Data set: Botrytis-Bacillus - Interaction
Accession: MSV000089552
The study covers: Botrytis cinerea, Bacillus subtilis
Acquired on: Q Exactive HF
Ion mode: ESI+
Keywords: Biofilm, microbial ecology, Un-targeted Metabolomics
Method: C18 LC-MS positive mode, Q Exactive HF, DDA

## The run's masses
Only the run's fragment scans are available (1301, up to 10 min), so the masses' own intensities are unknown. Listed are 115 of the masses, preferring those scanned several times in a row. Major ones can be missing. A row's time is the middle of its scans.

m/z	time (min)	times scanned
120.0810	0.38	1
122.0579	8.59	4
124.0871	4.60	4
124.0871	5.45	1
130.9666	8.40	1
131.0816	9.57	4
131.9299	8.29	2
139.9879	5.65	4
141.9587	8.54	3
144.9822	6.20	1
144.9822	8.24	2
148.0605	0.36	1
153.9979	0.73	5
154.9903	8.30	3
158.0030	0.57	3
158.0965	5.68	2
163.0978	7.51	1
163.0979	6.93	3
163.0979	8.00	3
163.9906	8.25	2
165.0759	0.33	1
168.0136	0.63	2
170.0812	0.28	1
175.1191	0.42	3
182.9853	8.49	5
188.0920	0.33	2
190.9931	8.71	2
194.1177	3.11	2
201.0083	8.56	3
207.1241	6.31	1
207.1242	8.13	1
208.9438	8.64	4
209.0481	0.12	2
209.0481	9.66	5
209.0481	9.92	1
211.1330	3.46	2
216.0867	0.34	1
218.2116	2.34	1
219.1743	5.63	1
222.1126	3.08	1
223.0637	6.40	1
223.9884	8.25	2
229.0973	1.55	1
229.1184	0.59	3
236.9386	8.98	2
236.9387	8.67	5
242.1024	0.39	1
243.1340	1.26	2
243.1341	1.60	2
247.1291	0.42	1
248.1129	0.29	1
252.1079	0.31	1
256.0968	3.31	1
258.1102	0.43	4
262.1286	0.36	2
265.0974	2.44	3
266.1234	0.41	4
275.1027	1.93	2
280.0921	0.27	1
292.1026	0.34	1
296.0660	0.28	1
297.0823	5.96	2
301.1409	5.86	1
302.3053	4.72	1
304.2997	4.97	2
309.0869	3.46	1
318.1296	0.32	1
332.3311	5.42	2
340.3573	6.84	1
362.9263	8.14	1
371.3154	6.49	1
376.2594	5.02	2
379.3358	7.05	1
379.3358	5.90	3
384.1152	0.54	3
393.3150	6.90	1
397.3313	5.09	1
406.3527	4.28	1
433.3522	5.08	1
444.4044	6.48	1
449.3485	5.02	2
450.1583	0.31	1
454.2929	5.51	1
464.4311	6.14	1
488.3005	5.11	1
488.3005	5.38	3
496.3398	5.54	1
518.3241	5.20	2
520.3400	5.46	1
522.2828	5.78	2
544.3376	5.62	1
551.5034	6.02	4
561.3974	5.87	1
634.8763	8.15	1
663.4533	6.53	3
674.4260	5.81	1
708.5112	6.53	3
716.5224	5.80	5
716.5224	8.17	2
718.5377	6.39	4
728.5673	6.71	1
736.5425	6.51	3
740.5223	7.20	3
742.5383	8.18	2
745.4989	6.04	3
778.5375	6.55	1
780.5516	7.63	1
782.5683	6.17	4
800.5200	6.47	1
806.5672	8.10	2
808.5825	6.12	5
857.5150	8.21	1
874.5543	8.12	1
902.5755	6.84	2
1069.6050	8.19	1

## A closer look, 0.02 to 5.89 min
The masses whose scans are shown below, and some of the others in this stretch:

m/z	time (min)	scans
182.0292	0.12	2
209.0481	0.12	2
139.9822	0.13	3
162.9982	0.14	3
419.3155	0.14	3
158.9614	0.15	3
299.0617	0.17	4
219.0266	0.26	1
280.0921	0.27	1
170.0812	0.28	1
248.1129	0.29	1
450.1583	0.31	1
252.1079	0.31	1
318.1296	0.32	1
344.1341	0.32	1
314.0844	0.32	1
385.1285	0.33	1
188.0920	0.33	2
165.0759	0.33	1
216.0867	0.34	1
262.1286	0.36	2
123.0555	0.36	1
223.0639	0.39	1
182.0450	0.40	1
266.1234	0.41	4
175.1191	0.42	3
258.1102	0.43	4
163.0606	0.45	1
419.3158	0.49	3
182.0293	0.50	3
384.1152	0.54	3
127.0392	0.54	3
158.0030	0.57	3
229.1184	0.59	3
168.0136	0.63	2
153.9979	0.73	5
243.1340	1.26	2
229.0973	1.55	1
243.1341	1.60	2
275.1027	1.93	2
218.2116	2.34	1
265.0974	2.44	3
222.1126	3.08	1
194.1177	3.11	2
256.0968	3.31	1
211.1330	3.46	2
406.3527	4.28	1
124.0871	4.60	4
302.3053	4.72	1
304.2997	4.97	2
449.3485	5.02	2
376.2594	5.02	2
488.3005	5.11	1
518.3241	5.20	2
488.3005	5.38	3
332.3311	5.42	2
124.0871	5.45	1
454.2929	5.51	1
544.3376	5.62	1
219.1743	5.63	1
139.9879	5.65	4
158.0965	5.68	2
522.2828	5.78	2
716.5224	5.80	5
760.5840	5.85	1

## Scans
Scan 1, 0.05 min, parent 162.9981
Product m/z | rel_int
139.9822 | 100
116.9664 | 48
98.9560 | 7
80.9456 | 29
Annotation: Likely inorganic or metal-containing ion.

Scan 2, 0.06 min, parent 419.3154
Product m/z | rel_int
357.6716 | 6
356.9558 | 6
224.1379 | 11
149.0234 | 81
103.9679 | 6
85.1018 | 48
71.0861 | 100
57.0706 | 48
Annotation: Likely formula C26H42O4 ([M+H]+, ion C26H43O4+).
Peak formulas, by exact mass:
  57.0706: C4H9+
  71.0861: C5H11+
  85.1018: C6H13+
  149.0234: C8H5O3+

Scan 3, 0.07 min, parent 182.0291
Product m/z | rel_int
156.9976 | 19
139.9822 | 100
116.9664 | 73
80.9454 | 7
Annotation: Likely inorganic or metal-containing ion.

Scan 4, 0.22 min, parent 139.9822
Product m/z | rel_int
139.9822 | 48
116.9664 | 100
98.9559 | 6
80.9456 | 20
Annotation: Likely inorganic or metal-containing ion.

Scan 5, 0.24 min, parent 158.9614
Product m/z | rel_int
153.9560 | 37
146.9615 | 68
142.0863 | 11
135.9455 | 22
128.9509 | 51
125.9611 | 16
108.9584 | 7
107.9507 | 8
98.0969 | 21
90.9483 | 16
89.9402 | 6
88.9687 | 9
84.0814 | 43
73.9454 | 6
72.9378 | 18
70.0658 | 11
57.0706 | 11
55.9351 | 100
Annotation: Likely salt cluster ion.

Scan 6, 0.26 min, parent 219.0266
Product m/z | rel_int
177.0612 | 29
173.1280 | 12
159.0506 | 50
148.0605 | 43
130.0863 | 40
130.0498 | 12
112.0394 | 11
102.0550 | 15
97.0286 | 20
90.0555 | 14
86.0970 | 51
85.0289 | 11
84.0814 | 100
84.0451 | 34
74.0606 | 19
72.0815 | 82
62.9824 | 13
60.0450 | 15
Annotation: Small ions: 130.0498 C5H8NO3+, 112.0394 C5H6NO2+, 102.0550 C4H8NO2+, 97.0286 C5H5O2+, 90.0555 C3H8NO2+, 85.0289 C4H5O2+, 84.0451 C4H6NO+, 74.0606 C3H8NO+, 60.0450 C2H6NO+.

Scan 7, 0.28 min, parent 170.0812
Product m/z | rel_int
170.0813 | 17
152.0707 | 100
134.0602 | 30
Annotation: [M+H]+ of C8H11NO3; probably pyridoxine, Cc1ncc(CO)c(CO)c1O or a near isomer.
Possible structures for C8H11NO3 [M+H]+ (probability):
  46% pyridoxine, Cc1ncc(CO)c(CO)c1O
  54% other
Peak formulas, by exact mass:
  134.0602: C8H8NO+
  152.0707: C8H10NO2+
  170.0813: C8H12NO3+ (precursor)

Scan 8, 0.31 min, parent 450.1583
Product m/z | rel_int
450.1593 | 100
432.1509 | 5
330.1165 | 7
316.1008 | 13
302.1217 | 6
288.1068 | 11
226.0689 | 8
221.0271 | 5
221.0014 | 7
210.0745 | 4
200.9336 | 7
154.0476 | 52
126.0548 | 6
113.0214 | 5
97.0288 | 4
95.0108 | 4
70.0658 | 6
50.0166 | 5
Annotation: Likely formula C16H29NO12 ([M+Na]+, ion C16H29NNaO12+).
Peak formulas, by exact mass:
  70.0658: C4H8N+
  95.0108: C3H4NaO2+
  97.0288: C5H5O2+
  113.0214: C3H6NaO3+
  126.0548: C6H8NO2+
  154.0476: C5H9NNaO3+
  210.0745: C8H13NNaO4+
  221.0271: C5H10NaO8+
  226.0689: C8H13NNaO5+
  288.1068: C10H19NNaO7+
  302.1217: C11H21NNaO7+
  316.1008: C11H19NNaO8+
  330.1165: C12H21NNaO8+
  450.1593: C16H29NNaO12+ (precursor)

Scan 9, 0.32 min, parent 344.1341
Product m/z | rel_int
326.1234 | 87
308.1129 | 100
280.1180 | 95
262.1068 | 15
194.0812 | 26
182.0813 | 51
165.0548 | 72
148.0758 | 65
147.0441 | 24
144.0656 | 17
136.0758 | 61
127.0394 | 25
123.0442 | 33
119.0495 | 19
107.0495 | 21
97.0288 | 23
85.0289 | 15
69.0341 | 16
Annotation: Likely formula C15H21NO8 ([M+H]+, ion C15H22NO8+).
Possible structures for C15H21NO8 [M+H]+ (probability):
  18% N-(1-deoxy-fructopyranos-1-yl)-tyrosine betaine, O=C(O)C(Cc1ccc(O)cc1)NCC1(O)OCC(O)C(O)C1O
  17% N-Fructosyl tyrosine, O=C(O)C(Cc1ccc(O)cc1)NCC1(O)OC(CO)C(O)C1O
  3% O=C(O)C(Cc1ccc(O)cc1)NCC(=O)C(O)C(O)C(O)CO
  62% other
Peak formulas, by exact mass:
  69.0341: C4H5O+
  85.0289: C4H5O2+
  97.0288: C5H5O2+
  107.0495: C7H7O+
  119.0495: C8H7O+
  123.0442: C7H7O2+
  127.0394: C6H7O3+
  136.0758: C8H10NO+
  144.0656: C6H10NO3+
  147.0441: C9H7O2+
  148.0758: C9H10NO+
  165.0548: C9H9O3+
  182.0813: C9H12NO3+
  194.0812: C10H12NO3+
  280.1180: C14H18NO5+
  308.1129: C15H18NO6+
  326.1234: C15H20NO7+

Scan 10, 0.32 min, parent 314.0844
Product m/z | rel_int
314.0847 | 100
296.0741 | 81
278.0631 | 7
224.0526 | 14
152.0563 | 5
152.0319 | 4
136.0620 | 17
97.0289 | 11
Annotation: [M+Na]+ of C11H17NO8; a weak lead is N-Fructosyl pyroglutamate, O=C(O)C1CCC(=O)N1CC1(O)OC(CO)C(O)C1O or something close to it.
Possible structures for C11H17NO8 [M+Na]+ (probability):
  17% N-Fructosyl pyroglutamate, O=C(O)C1CCC(=O)N1CC1(O)OC(CO)C(O)C1O
  9% O=C(O)C1CCC(=O)N1CC1(O)OCC(O)C(O)C1O
  74% other
Peak formulas, by exact mass:
  97.0289: C5H5O2+
  152.0319: C5H7NNaO3+
  152.0563: C4H10NO5+
  296.0741: C11H15NNaO7+
  314.0847: C11H17NNaO8+ (precursor)

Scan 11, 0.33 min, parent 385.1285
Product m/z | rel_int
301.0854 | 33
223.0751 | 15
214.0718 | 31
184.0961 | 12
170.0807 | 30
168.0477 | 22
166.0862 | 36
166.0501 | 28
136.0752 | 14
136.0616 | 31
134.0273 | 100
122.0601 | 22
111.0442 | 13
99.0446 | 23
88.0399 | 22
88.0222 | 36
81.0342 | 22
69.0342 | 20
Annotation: Precursor loses C6H10O5 to 223.0751. Small ions: 122.0601 C7H8NO+, 111.0442 C6H7O2+, 99.0446 C5H7O2+, 88.0399 C3H6NO2+, 81.0342 C5H5O+, 69.0342 C4H5O+.

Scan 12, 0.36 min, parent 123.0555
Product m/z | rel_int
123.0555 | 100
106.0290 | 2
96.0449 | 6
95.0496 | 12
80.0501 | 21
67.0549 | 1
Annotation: [M+H]+ of C6H6N2O, probably Nicotinamide, NC(=O)c1cccnc1. Class: Pyridines and derivatives.
Possible structures for C6H6N2O [M+H]+ (probability):
  82% Nicotinamide, NC(=O)c1cccnc1
  18% other
Peak formulas, by exact mass:
  67.0549: C5H7+
  80.0501: C5H6N+
  96.0449: C5H6NO+
  106.0290: C6H4NO+
  123.0555: C6H7N2O+ (precursor)

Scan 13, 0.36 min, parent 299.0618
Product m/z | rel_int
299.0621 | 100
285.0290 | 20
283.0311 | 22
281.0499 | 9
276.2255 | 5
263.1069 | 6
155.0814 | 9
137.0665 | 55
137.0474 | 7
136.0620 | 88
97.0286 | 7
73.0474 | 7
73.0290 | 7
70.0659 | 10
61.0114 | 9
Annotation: Small ions: 136.0620 C5H6N5+, 97.0286 C5H5O2+, 73.0290 C3H5O2+.

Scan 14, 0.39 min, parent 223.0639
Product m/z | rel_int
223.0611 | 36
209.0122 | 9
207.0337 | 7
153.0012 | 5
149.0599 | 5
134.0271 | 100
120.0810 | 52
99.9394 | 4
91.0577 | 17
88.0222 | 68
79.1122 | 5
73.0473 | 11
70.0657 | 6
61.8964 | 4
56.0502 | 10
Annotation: Small ions: 120.0810 C8H10N+, 70.0657 C4H8N+.

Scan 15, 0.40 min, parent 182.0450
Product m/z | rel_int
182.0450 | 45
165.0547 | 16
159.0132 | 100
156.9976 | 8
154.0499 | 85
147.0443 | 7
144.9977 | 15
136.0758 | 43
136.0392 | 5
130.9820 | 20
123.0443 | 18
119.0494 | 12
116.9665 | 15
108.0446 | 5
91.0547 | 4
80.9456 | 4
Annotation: Likely formula C8H7NO4 ([M+H]+, ion C8H8NO4+). Much of the strong signal is not assigned to this ion.

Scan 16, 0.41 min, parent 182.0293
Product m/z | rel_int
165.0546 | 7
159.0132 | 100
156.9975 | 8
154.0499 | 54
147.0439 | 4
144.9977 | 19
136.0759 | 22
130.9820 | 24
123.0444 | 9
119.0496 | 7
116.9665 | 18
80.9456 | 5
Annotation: Likely inorganic or metal-containing ion. A better scan would help confirm this.

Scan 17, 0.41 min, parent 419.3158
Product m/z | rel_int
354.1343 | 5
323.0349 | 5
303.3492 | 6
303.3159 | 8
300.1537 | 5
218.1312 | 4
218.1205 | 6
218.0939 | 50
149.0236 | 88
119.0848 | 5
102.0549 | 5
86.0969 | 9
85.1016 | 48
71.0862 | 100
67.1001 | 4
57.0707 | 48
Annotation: Likely formula C26H42O4 ([M+H]+, ion C26H43O4+).
Peak formulas, by exact mass:
  57.0707: C4H9+
  71.0862: C5H11+
  85.1016: C6H13+
  149.0236: C8H5O3+
  218.0939: C13H14O3+•

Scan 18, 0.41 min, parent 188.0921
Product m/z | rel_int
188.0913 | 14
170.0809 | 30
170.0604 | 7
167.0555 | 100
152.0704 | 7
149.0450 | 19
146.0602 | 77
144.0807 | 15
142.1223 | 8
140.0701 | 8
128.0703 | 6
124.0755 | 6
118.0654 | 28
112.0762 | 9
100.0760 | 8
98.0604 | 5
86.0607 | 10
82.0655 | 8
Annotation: The ion is C8H14NO4+. A better scan would help confirm this. Much of the strong signal is not assigned to this ion.

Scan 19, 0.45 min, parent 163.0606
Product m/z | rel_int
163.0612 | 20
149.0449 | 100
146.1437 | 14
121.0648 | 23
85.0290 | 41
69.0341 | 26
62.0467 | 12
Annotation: Tentative composition C6H11O5+.
Peak formulas, by exact mass:
  69.0341: C4H5O+
  85.0290: C4H5O2+
  149.0449: C5H9O5+
  163.0612: C6H11O5+ (precursor)

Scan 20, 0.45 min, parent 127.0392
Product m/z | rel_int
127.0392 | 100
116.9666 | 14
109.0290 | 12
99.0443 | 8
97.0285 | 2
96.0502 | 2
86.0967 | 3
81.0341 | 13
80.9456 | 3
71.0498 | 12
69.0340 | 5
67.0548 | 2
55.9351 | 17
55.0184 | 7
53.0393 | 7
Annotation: Precursor loses H2O to 109.0290, CO to 99.0443, CH2O2 to 81.0341, C2H2O3 to 53.0393. Small ions: 109.0290 C6H5O2+, 99.0443 C5H7O2+, 97.0285 C5H5O2+, 81.0341 C5H5O+, 71.0498 C4H7O+, 69.0340 C4H5O+, 67.0548 C5H7+, 55.0184 C3H3O+.

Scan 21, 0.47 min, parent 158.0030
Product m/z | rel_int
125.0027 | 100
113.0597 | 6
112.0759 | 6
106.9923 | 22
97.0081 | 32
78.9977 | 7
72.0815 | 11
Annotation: Unassigned.

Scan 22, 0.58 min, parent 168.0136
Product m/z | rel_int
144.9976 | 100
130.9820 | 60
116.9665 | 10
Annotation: Likely inorganic or metal-containing ion. A better scan would help confirm this.

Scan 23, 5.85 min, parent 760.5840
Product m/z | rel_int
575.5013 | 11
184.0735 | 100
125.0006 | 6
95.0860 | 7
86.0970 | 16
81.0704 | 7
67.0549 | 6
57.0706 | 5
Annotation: Fragments are those of a phosphatidylcholine. Mass fits PC 34:1, C42H82NO8P, as [M+H]+.
Peak formulas, by exact mass:
  57.0706: C4H9+
  67.0549: C5H7+
  81.0704: C6H9+
  86.0970: C5H12N+
  95.0860: C7H11+
  125.0006: C2H6O4P+
  184.0735: C5H15NO4P+

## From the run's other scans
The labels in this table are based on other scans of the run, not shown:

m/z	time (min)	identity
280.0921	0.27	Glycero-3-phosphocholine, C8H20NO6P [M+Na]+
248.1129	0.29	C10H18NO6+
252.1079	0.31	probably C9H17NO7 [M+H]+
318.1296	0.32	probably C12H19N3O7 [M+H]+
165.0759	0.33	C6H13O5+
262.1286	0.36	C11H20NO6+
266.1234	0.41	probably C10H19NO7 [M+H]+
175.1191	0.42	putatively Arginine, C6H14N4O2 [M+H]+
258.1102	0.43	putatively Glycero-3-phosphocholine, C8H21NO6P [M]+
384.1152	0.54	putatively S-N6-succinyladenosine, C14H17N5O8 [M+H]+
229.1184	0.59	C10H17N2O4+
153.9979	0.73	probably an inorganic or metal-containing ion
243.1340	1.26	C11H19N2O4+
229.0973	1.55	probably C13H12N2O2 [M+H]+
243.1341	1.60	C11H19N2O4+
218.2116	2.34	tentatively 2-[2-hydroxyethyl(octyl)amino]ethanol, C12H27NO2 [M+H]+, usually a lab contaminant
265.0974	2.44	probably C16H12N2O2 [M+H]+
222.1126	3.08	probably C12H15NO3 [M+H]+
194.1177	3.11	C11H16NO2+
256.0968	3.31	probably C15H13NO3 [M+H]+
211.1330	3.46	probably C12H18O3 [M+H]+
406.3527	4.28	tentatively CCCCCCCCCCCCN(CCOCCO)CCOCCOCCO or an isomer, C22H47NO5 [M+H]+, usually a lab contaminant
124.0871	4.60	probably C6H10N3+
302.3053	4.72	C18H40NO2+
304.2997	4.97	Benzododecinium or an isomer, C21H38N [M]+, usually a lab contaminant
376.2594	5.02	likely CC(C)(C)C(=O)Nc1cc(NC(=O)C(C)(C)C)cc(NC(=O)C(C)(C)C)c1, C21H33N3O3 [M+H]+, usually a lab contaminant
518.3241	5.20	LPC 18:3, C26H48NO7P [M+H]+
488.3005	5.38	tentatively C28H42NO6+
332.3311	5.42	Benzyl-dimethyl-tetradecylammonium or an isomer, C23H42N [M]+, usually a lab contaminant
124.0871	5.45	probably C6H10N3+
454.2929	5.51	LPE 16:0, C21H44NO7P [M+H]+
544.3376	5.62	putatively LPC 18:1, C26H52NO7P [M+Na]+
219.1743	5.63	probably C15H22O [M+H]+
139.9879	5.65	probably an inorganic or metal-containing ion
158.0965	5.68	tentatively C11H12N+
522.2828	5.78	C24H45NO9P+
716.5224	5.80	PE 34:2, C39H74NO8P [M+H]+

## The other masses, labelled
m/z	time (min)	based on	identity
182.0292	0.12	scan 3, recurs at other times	probably an inorganic or metal-containing ion (perhaps background, or a peak's tail)
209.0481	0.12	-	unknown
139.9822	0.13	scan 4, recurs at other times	probably an inorganic or metal-containing ion (perhaps background, or a peak's tail)
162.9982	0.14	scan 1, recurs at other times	probably an inorganic or metal-containing ion (perhaps background, or a peak's tail)
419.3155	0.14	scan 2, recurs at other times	probably C26H42O4 [M+H]+ (perhaps background, or a peak's tail)
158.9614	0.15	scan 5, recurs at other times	probably a salt cluster ion (perhaps background, or a peak's tail)
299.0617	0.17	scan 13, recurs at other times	unknown (perhaps background, or a peak's tail)
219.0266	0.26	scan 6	unknown
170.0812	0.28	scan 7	likely pyridoxine or an isomer, C8H11NO3 [M+H]+
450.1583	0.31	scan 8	probably C16H29NO12 [M+Na]+
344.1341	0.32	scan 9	probably C15H21NO8 [M+H]+
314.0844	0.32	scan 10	tentatively N-Fructosyl pyroglutamate or an isomer, C11H17NO8 [M+Na]+
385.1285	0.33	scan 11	unknown
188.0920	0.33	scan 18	probably C8H14NO4+ (the spectrum may be mixed)
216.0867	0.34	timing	probably [M+H-2H2O]+ of the molecule that gives 252.1079 (C9H17NO7)
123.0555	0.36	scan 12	likely Nicotinamide, C6H6N2O [M+H]+
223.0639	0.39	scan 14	unknown
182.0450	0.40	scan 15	probably C8H7NO4 [M+H]+ (the spectrum may be mixed)
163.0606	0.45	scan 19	tentatively C6H11O5+
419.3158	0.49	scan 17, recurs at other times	probably C26H42O4 [M+H]+ (perhaps background, or a peak's tail)
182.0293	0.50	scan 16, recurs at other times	probably an inorganic or metal-containing ion (perhaps background, or a peak's tail)
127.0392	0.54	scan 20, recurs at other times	unknown (perhaps background, or a peak's tail)
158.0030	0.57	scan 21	unknown
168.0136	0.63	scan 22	probably an inorganic or metal-containing ion
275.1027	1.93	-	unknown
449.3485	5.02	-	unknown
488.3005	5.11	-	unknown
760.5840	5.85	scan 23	PC 34:1, C42H82NO8P [M+H]+

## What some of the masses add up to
- At 0.31 min, 2 masses probably come from one molecule, C9H17NO7: 252.1079 [M+H]+ and 216.0867 [M+H-2H2O]+.